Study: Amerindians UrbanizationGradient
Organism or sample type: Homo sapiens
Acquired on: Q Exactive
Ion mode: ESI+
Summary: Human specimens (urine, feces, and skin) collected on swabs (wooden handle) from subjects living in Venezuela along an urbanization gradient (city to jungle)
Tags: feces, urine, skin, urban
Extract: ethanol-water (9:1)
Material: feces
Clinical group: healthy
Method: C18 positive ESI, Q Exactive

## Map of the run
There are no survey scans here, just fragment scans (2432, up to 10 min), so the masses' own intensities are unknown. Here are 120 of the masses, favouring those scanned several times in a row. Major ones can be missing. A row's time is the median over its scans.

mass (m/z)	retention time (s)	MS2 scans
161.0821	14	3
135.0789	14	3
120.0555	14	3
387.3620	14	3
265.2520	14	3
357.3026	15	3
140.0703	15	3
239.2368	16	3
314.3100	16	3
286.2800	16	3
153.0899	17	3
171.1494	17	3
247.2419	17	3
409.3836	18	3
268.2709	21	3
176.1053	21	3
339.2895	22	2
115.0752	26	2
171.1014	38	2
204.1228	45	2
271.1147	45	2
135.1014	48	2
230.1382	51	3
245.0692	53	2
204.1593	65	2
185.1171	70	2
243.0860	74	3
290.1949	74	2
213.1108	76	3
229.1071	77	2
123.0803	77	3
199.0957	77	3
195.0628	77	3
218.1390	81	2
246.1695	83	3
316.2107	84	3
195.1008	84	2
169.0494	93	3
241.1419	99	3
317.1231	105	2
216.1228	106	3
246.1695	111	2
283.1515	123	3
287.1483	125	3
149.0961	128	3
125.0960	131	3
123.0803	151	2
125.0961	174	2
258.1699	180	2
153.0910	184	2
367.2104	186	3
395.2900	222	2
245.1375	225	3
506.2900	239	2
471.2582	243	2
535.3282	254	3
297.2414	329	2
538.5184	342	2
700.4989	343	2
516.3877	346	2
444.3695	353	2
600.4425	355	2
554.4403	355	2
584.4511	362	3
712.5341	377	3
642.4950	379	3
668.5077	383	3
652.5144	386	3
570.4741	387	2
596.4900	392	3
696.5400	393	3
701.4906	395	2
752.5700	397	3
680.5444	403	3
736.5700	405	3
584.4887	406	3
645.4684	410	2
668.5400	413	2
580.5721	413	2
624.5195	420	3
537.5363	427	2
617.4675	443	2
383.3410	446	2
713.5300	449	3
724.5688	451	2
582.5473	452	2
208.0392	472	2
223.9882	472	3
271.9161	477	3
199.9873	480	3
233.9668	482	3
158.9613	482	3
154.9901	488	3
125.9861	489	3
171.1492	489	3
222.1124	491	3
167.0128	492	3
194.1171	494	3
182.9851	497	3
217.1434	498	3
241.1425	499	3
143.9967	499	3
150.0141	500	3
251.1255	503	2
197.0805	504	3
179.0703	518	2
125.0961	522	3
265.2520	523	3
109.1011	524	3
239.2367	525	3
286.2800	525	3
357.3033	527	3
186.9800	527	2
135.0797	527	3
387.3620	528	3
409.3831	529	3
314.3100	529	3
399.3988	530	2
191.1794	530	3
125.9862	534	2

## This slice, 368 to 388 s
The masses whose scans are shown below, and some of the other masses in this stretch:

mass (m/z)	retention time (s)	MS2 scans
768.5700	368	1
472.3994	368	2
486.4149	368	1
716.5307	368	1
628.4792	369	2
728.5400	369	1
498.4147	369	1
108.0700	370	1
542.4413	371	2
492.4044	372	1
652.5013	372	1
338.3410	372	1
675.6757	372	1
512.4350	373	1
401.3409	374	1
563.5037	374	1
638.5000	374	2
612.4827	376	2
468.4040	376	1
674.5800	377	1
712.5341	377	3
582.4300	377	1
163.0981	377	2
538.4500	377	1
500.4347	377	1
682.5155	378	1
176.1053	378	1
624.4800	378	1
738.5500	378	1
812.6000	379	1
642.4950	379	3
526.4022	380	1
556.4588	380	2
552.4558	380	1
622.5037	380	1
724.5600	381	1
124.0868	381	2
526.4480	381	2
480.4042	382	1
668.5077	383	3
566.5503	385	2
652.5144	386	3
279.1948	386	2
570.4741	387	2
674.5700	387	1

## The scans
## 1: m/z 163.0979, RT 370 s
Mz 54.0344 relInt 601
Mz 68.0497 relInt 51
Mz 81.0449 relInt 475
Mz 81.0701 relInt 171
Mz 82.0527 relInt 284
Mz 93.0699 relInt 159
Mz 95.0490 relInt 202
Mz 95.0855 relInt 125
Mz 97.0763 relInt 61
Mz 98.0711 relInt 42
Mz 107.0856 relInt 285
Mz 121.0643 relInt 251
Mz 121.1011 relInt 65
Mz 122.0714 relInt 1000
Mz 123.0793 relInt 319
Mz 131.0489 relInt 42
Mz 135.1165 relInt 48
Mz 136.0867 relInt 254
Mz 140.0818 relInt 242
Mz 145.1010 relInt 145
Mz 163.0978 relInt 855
The ion is C8H11N4+. Estimated probability 1.00.
Fragment ions:
m/z 163.0978 C8H11N4+ (precursor)
m/z 136.0867 C7H10N3+
m/z 122.0714 C6H8N3+
m/z 121.0643 C6H7N3+•
m/z 98.0711 C4H8N3+
m/z 97.0763 C5H9N2+
m/z 81.0701 C6H9+
m/z 81.0449 C4H5N2+
m/z 68.0497 C4H6N+
m/z 54.0344 C3H4N+

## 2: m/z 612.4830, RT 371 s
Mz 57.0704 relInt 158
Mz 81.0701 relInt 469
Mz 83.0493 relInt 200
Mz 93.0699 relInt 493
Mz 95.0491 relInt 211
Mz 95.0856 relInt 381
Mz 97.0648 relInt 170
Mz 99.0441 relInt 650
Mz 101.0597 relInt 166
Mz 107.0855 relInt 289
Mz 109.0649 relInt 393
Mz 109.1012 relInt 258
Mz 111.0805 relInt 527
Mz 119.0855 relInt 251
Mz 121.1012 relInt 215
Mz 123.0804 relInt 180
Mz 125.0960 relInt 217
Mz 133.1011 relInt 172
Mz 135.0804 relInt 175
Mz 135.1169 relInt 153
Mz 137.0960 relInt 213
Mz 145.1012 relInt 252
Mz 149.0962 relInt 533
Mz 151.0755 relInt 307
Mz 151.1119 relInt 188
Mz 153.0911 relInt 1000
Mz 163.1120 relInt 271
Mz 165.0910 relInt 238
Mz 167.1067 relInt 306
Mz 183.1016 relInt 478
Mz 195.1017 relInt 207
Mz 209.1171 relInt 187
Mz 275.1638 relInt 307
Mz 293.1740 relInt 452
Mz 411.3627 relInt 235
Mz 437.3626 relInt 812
Tentative composition C35H66NO7+. Estimated probability 0.56.
Fragment ions:
m/z 437.3626 C27H49O4+
m/z 293.1740 C17H25O4+
m/z 275.1638 C17H23O3+
m/z 209.1171 C12H17O3+
m/z 195.1017 C11H15O3+
m/z 183.1016 C10H15O3+
m/z 167.1067 C10H15O2+
m/z 165.0910 C10H13O2+
m/z 163.1120 C11H15O+
m/z 153.0911 C9H13O2+
m/z 151.1119 C10H15O+
m/z 151.0755 C9H11O2+
m/z 145.1012 C11H13+
m/z 137.0960 C9H13O+
m/z 119.0855 C9H11+
m/z 111.0805 C7H11O+
m/z 109.1012 C8H13+
m/z 109.0649 C7H9O+
m/z 107.0855 C8H11+
m/z 101.0597 C5H9O2+
m/z 99.0441 C5H7O2+
m/z 97.0648 C6H9O+
m/z 95.0856 C7H11+
m/z 95.0491 C6H7O+
m/z 93.0699 C7H9+
m/z 83.0493 C5H7O+
m/z 81.0701 C6H9+
m/z 57.0704 C4H9+

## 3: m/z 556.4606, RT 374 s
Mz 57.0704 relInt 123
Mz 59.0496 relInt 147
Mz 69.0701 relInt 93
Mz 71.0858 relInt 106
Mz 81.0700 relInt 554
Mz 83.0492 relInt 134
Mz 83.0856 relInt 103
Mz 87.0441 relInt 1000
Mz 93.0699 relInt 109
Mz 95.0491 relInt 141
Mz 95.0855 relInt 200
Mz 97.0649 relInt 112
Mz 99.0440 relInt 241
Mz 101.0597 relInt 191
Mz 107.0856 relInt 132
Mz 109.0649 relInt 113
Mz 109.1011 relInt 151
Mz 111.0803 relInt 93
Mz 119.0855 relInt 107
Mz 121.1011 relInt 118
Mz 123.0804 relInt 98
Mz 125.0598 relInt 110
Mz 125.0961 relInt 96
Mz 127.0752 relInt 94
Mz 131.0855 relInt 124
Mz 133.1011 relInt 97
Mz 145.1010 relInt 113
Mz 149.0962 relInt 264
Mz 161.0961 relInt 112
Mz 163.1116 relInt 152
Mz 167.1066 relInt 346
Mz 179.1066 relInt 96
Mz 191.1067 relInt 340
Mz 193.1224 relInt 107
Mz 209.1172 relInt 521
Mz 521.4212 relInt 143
Ion C32H62NO6+, likely [M+NH4]+ of C32H58O6; structure open. Estimated probability 0.83.
Fragment ions:
m/z 521.4212 C32H57O5+
m/z 209.1172 C12H17O3+
m/z 193.1224 C12H17O2+
m/z 191.1067 C12H15O2+
m/z 179.1066 C11H15O2+
m/z 167.1066 C10H15O2+
m/z 163.1116 C11H15O+
m/z 161.0961 C11H13O+
m/z 145.1010 C11H13+
m/z 131.0855 C10H11+
m/z 127.0752 C7H11O2+
m/z 125.0598 C7H9O2+
m/z 119.0855 C9H11+
m/z 111.0803 C7H11O+
m/z 109.1011 C8H13+
m/z 109.0649 C7H9O+
m/z 107.0856 C8H11+
m/z 101.0597 C5H9O2+
m/z 99.0440 C5H7O2+
m/z 97.0649 C6H9O+
m/z 95.0855 C7H11+
m/z 95.0491 C6H7O+
m/z 93.0699 C7H9+
m/z 87.0441 C4H7O2+
m/z 83.0856 C6H11+
m/z 83.0492 C5H7O+
m/z 81.0700 C6H9+
m/z 71.0858 C5H11+
m/z 69.0701 C5H9+
m/z 59.0496 C3H7O+
m/z 57.0704 C4H9+

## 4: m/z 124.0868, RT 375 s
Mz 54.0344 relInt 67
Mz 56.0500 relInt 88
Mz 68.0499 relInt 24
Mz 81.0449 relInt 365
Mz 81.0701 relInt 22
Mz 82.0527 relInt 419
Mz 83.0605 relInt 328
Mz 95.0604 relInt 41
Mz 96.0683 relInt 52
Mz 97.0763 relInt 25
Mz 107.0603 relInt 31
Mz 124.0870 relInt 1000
The ion is C6H10N3+. Estimated probability 1.00.
Fragment ions:
m/z 124.0870 C6H10N3+ (precursor)
m/z 107.0603 C6H7N2+
m/z 97.0763 C5H9N2+
m/z 95.0604 C5H7N2+
m/z 83.0605 C4H7N2+
m/z 81.0449 C4H5N2+
m/z 68.0499 C4H6N+
m/z 56.0500 C3H6N+
m/z 54.0344 C3H4N+

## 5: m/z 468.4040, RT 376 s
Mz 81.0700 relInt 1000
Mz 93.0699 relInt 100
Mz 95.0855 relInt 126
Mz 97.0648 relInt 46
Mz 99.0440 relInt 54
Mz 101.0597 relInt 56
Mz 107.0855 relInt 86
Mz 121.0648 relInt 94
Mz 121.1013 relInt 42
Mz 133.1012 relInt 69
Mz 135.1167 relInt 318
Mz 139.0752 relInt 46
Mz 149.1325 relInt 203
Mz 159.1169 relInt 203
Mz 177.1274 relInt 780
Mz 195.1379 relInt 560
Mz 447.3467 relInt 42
Ion C28H54NO4+, likely [M+NH4]+ of C28H50O4; structure open. Estimated probability 0.93.
Fragment ions:
m/z 195.1379 C12H19O2+
m/z 177.1274 C12H17O+
m/z 159.1169 C12H15+
m/z 149.1325 C11H17+
m/z 139.0752 C8H11O2+
m/z 121.0648 C8H9O+
m/z 107.0855 C8H11+
m/z 101.0597 C5H9O2+
m/z 99.0440 C5H7O2+
m/z 97.0648 C6H9O+
m/z 95.0855 C7H11+
m/z 93.0699 C7H9+
m/z 81.0700 C6H9+

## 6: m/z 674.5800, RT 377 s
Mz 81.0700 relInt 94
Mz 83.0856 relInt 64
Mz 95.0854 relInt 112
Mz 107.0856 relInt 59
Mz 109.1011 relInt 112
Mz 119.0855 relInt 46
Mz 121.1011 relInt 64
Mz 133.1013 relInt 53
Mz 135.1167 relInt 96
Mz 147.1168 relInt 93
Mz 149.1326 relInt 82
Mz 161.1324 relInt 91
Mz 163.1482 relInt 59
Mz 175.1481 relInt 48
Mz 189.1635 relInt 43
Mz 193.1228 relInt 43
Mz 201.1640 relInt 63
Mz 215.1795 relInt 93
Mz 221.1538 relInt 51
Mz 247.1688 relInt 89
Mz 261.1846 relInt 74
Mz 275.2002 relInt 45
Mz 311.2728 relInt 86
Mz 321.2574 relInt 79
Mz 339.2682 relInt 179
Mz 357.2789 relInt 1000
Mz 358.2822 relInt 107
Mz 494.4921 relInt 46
Small ions: 163.1482 C12H19+, 161.1324 C12H17+, 149.1326 C11H17+, 147.1168 C11H15+, 109.1011 C8H13+, 107.0856 C8H11+, 95.0854 C7H11+, 83.0856 C6H11+, 81.0700 C6H9+. Formula candidates: C41H76N3O4+, score 0.09.

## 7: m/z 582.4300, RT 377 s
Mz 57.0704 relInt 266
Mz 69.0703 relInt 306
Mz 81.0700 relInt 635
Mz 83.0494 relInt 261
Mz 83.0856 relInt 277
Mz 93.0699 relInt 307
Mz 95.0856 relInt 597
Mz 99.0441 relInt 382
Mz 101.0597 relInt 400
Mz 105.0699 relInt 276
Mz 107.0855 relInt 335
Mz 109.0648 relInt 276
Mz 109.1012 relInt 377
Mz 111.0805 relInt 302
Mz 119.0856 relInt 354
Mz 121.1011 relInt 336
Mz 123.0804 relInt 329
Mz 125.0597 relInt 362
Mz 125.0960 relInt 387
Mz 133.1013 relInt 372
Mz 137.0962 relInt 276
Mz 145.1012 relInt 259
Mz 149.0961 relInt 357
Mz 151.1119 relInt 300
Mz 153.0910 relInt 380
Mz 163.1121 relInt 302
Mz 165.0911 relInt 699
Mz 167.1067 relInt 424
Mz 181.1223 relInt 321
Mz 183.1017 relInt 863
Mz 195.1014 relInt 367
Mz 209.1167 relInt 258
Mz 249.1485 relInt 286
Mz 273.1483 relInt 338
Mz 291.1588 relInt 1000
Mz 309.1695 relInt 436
Small ions: 163.1121 C11H15O+, 145.1012 C11H13+, 119.0856 C9H11+, 109.1012 C8H13+, 107.0855 C8H11+, 105.0699 C8H9+, 95.0856 C7H11+, 93.0699 C7H9+, 83.0856 C6H11+, 83.0494 C5H7O+, 81.0700 C6H9+, 69.0703 C5H9+, 57.0704 C4H9+.

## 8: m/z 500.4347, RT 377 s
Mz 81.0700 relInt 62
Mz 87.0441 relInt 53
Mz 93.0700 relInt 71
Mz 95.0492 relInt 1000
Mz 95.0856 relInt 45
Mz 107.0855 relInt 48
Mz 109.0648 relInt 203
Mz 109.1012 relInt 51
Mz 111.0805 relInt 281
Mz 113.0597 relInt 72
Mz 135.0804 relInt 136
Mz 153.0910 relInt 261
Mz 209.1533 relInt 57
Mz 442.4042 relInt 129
Small ions: 109.1012 C8H13+, 93.0700 C7H9+, 87.0441 C4H7O2+, 81.0700 C6H9+.

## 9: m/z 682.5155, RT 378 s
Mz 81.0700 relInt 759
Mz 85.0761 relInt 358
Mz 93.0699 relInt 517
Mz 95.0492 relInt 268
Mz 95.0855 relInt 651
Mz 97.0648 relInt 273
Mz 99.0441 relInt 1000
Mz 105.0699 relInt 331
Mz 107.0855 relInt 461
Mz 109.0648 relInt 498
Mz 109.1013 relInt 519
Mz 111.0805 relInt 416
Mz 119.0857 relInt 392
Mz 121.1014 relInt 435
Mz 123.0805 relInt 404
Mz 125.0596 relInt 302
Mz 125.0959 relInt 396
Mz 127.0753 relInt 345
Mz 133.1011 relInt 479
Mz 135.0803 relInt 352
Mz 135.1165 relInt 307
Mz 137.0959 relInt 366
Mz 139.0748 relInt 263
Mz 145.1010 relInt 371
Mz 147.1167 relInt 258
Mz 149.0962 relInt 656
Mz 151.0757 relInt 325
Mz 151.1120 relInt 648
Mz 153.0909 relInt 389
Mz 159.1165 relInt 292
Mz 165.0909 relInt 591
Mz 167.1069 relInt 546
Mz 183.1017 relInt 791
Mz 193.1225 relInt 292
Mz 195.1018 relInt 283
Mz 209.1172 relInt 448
Tentative composition C39H73NO6P+. This ion alone may not settle the call. Estimated probability 0.63.
Fragment ions:
m/z 209.1172 C12H17O3+
m/z 195.1018 C11H15O3+
m/z 193.1225 C12H17O2+
m/z 183.1017 C10H15O3+
m/z 167.1069 C10H15O2+
m/z 165.0909 C10H13O2+
m/z 159.1165 C12H15+
m/z 153.0909 C9H13O2+
m/z 151.1120 C10H15O+
m/z 151.0757 C9H11O2+
m/z 147.1167 C11H15+
m/z 145.1010 C11H13+
m/z 139.0748 C8H11O2+
m/z 137.0959 C9H13O+
m/z 127.0753 C7H11O2+
m/z 125.0596 C7H9O2+
m/z 119.0857 C9H11+
m/z 111.0805 C7H11O+
m/z 109.1013 C8H13+
m/z 109.0648 C7H9O+
m/z 107.0855 C8H11+
m/z 105.0699 C8H9+
m/z 99.0441 C5H7O2+
m/z 97.0648 C6H9O+
m/z 95.0855 C7H11+
m/z 95.0492 C6H7O+
m/z 93.0699 C7H9+
m/z 81.0700 C6H9+

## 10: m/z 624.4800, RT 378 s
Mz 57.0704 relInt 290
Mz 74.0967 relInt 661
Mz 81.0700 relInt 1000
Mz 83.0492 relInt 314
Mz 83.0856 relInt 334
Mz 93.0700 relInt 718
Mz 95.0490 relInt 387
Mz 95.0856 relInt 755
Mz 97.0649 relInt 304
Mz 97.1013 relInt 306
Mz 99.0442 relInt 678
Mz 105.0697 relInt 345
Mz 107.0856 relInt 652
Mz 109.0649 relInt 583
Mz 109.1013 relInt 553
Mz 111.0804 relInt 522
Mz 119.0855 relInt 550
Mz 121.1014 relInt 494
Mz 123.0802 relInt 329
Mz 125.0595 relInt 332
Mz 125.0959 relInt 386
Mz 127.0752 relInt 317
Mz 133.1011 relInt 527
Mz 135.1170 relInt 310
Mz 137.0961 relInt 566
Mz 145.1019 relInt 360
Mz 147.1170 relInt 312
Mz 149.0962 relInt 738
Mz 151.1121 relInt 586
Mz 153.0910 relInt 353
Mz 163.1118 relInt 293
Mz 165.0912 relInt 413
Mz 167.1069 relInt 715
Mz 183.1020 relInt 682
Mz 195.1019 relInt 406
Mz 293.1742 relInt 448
Small ions: 151.1121 C10H15O+, 147.1170 C11H15+, 145.1019 C11H13+, 119.0855 C9H11+, 109.1013 C8H13+, 107.0856 C8H11+, 105.0697 C8H9+, 97.1013 C7H13+, 95.0856 C7H11+, 93.0700 C7H9+, 83.0856 C6H11+, 81.0700 C6H9+, 74.0967 C4H12N+, 57.0704 C4H9+. Formula candidates: C36H66NO7+, score 0.23.

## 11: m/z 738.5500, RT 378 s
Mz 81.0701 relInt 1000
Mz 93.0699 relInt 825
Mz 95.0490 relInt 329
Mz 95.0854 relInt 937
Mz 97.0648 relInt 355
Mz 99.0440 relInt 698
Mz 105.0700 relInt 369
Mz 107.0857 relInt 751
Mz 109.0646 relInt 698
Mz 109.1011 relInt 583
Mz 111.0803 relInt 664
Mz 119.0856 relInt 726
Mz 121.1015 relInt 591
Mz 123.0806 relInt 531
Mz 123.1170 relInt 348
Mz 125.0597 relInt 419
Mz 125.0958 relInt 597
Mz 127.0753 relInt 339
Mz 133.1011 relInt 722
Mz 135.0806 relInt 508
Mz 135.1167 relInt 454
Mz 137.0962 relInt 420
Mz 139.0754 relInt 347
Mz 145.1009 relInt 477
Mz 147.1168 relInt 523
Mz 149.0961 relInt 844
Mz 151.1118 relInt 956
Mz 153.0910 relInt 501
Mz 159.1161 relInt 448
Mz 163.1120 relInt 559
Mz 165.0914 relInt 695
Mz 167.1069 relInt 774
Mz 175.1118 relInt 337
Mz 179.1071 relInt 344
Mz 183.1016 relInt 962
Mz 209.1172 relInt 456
Tentative composition C40H77NNaO9+. This ion alone may not settle the call. Estimated probability 0.60.
Fragment ions:
m/z 209.1172 C12H17O3+
m/z 183.1016 C10H15O3+
m/z 179.1071 C11H15O2+
m/z 175.1118 C12H15O+
m/z 167.1069 C10H15O2+
m/z 165.0914 C10H13O2+
m/z 163.1120 C11H15O+
m/z 159.1161 C12H15+
m/z 153.0910 C9H13O2+
m/z 151.1118 C10H15O+
m/z 147.1168 C11H15+
m/z 145.1009 C11H13+
m/z 139.0754 C8H11O2+
m/z 137.0962 C9H13O+
m/z 127.0753 C7H11O2+
m/z 125.0597 C7H9O2+
m/z 123.1170 C9H15+
m/z 119.0856 C9H11+
m/z 111.0803 C7H11O+
m/z 109.1011 C8H13+
m/z 109.0646 C7H9O+
m/z 107.0857 C8H11+
m/z 105.0700 C8H9+
m/z 99.0440 C5H7O2+
m/z 97.0648 C6H9O+
m/z 95.0854 C7H11+
m/z 95.0490 C6H7O+
m/z 93.0699 C7H9+
m/z 81.0701 C6H9+

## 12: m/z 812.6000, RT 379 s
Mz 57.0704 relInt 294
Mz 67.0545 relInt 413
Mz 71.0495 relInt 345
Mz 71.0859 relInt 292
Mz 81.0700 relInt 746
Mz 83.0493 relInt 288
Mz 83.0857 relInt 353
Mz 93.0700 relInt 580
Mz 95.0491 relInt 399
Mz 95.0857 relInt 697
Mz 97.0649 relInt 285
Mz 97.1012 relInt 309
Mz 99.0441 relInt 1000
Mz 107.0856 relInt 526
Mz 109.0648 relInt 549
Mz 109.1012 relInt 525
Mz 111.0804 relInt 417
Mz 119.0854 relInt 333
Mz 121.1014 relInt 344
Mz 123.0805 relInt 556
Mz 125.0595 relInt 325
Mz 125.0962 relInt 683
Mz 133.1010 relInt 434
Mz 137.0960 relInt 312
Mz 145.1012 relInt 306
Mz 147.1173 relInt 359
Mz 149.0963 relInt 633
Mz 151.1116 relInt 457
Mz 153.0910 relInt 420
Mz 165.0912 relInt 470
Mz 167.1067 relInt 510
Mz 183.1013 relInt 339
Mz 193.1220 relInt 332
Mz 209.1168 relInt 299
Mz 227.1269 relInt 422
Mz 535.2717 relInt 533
Small ions: 147.1173 C11H15+, 145.1012 C11H13+, 119.0854 C9H11+, 109.1012 C8H13+, 107.0856 C8H11+, 97.1012 C7H13+, 95.0857 C7H11+, 93.0700 C7H9+, 83.0857 C6H11+, 81.0700 C6H9+, 71.0859 C5H11+, 71.0495 C4H7O+, 67.0545 C5H7+, 57.0704 C4H9+.

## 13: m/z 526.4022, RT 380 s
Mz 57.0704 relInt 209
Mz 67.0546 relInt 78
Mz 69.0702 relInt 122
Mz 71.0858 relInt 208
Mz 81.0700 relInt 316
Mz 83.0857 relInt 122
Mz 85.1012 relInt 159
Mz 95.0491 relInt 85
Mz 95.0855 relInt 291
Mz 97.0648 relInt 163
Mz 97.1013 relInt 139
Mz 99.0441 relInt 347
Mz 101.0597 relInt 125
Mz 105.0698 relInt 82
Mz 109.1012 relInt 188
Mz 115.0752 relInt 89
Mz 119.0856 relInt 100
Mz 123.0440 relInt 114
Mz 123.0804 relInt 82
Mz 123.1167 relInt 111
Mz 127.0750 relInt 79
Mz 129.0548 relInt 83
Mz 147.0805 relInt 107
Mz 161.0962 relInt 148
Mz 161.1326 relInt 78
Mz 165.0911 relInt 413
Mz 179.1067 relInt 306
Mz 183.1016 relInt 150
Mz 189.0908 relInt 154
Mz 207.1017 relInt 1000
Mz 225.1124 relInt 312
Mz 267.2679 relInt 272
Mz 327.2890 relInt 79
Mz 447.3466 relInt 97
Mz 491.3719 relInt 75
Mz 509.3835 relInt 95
Small ions: 161.1326 C12H17+, 123.1167 C9H15+, 119.0856 C9H11+, 109.1012 C8H13+, 105.0698 C8H9+, 97.1013 C7H13+, 95.0855 C7H11+, 85.1012 C6H13+, 83.0857 C6H11+, 81.0700 C6H9+, 71.0858 C5H11+, 69.0702 C5H9+, 67.0546 C5H7+, 57.0704 C4H9+. Formula candidates: C30H57NO4P+, score 0.13.

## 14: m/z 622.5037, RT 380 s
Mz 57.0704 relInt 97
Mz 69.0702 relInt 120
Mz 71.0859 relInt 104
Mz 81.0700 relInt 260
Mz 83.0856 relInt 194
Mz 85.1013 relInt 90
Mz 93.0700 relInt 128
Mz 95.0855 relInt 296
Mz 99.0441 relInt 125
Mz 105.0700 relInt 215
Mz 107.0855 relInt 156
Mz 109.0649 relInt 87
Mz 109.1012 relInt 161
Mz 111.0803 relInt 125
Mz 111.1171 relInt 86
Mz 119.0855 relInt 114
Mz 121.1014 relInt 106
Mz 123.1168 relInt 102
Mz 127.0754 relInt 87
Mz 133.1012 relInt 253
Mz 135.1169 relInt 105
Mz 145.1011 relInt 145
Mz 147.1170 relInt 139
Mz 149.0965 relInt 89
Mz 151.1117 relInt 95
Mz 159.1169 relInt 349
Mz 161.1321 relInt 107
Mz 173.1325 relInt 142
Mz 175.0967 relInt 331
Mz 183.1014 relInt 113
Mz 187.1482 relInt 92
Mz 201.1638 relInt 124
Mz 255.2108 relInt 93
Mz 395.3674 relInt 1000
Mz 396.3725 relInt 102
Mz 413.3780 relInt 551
Formula candidates: C37H68NO6+, score 0.59. The first would be C37H64O6 as [M+NH4]+. If C37H68NO6+: assigned ions: 413.3780 C29H49O+, 255.2108 C19H27+, 201.1638 C15H21+, 187.1482 C14H19+, 183.1014 C10H15O3+, 175.0967 C8H15O4+, 173.1325 C13H17+, 161.1321 C12H17+, 159.1169 C12H15+, 151.1117 C10H15O+, 147.1170 C11H15+, 145.1011 C11H13+, 127.0754 C7H11O2+, 123.1168 C9H15+, 119.0855 C9H11+, 111.1171 C8H15+, 111.0803 C7H11O+, 109.1012 C8H13+, 109.0649 C7H9O+, 107.0855 C8H11+, 105.0700 C8H9+, 99.0441 C5H7O2+, 95.0855 C7H11+, 93.0700 C7H9+, 85.1013 C6H13+, 83.0856 C6H11+, 81.0700 C6H9+, 71.0859 C5H11+, 69.0702 C5H9+, 57.0704 C4H9+.

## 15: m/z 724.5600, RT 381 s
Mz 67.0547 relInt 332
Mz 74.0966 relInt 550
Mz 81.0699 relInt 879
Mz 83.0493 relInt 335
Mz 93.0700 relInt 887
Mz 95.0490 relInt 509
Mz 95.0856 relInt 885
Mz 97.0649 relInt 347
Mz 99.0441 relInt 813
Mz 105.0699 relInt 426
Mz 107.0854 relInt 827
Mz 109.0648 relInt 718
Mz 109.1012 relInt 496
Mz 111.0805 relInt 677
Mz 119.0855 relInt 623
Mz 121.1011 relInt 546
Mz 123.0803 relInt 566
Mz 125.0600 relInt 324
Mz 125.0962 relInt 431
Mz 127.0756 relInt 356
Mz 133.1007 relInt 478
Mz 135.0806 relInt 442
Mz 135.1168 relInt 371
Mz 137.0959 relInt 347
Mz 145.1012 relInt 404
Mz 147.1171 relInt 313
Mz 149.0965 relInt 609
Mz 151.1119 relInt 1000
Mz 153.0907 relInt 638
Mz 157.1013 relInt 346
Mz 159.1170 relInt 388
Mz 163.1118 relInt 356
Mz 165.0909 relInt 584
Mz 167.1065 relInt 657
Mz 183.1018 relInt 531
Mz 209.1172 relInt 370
Small ions: 159.1170 C12H15+, 157.1013 C12H13+, 147.1171 C11H15+, 145.1012 C11H13+, 125.0600 C7H9O2+, 119.0855 C9H11+, 109.1012 C8H13+, 107.0854 C8H11+, 105.0699 C8H9+, 95.0856 C7H11+, 93.0700 C7H9+, 81.0699 C6H9+, 74.0966 C4H12N+, 67.0547 C5H7+.

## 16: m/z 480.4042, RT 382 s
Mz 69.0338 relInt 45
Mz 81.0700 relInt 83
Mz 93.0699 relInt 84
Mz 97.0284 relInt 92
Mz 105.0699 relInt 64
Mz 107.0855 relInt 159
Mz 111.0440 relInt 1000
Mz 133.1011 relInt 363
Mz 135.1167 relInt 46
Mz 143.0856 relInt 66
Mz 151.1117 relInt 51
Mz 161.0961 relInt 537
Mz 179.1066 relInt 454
Ion C29H54NO4+, likely [M+NH4]+ of C29H50O4; structure open. Estimated probability 0.98.
Fragment ions:
m/z 179.1066 C11H15O2+
m/z 161.0961 C11H13O+
m/z 151.1117 C10H15O+
m/z 143.0856 C11H11+
m/z 111.0440 C6H7O2+
m/z 107.0855 C8H11+
m/z 105.0699 C8H9+
m/z 97.0284 C5H5O2+
m/z 93.0699 C7H9+
m/z 81.0700 C6H9+
m/z 69.0338 C4H5O+

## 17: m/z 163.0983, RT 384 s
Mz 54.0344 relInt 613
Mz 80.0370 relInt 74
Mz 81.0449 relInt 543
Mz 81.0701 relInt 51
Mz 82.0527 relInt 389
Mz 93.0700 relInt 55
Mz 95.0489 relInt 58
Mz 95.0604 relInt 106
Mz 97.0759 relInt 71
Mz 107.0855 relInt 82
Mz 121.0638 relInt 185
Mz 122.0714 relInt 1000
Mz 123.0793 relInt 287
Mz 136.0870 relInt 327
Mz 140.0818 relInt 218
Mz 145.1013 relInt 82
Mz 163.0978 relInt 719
The ion is C8H11N4+. Estimated probability 1.00.
Fragment ions:
m/z 163.0978 C8H11N4+ (precursor)
m/z 136.0870 C7H10N3+
m/z 122.0714 C6H8N3+
m/z 121.0638 C6H7N3+•
m/z 97.0759 C5H9N2+
m/z 95.0604 C5H7N2+
m/z 81.0701 C6H9+
m/z 81.0449 C4H5N2+
m/z 54.0344 C3H4N+

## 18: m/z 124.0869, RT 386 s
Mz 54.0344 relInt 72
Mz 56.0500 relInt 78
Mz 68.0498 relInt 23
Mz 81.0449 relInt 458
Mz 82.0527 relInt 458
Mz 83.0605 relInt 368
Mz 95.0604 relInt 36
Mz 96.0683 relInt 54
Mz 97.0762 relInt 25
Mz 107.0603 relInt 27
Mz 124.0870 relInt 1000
The ion is C6H10N3+. Estimated probability 1.00.
Fragment ions:
m/z 124.0870 C6H10N3+ (precursor)
m/z 107.0603 C6H7N2+
m/z 97.0762 C5H9N2+
m/z 95.0604 C5H7N2+
m/z 83.0605 C4H7N2+
m/z 81.0449 C4H5N2+
m/z 68.0498 C4H6N+
m/z 56.0500 C3H6N+
m/z 54.0344 C3H4N+

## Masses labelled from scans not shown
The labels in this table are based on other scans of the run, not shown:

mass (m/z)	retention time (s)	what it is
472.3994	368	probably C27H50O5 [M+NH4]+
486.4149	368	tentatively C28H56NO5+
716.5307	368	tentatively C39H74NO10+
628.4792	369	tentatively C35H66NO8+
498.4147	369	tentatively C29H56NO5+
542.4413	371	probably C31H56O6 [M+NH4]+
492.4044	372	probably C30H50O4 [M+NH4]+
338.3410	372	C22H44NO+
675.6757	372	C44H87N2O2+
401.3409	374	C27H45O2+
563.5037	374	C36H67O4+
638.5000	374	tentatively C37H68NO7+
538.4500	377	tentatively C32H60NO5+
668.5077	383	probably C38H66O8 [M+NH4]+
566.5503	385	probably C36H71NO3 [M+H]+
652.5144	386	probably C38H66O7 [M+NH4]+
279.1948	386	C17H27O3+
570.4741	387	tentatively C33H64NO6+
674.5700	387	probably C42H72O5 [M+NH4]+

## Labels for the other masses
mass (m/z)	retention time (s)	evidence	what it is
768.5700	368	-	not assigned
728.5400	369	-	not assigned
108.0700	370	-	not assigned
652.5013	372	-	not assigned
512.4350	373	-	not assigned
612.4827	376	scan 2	tentatively C35H66NO7+
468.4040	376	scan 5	probably C28H50O4 [M+NH4]+
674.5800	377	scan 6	not assigned
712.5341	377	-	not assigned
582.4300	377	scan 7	not assigned
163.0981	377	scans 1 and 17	C8H11N4+
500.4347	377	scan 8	not assigned
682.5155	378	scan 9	tentatively C39H73NO6P+
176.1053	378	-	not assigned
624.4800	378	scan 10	not assigned
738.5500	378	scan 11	tentatively C40H77NNaO9+
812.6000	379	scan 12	not assigned
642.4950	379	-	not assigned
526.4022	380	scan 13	not assigned
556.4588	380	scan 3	probably C32H58O6 [M+NH4]+
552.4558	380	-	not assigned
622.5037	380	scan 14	not assigned
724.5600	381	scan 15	not assigned
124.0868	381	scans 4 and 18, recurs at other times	C6H10N3+ (perhaps background, or a peak's tail)
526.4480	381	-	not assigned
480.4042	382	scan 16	probably C29H50O4 [M+NH4]+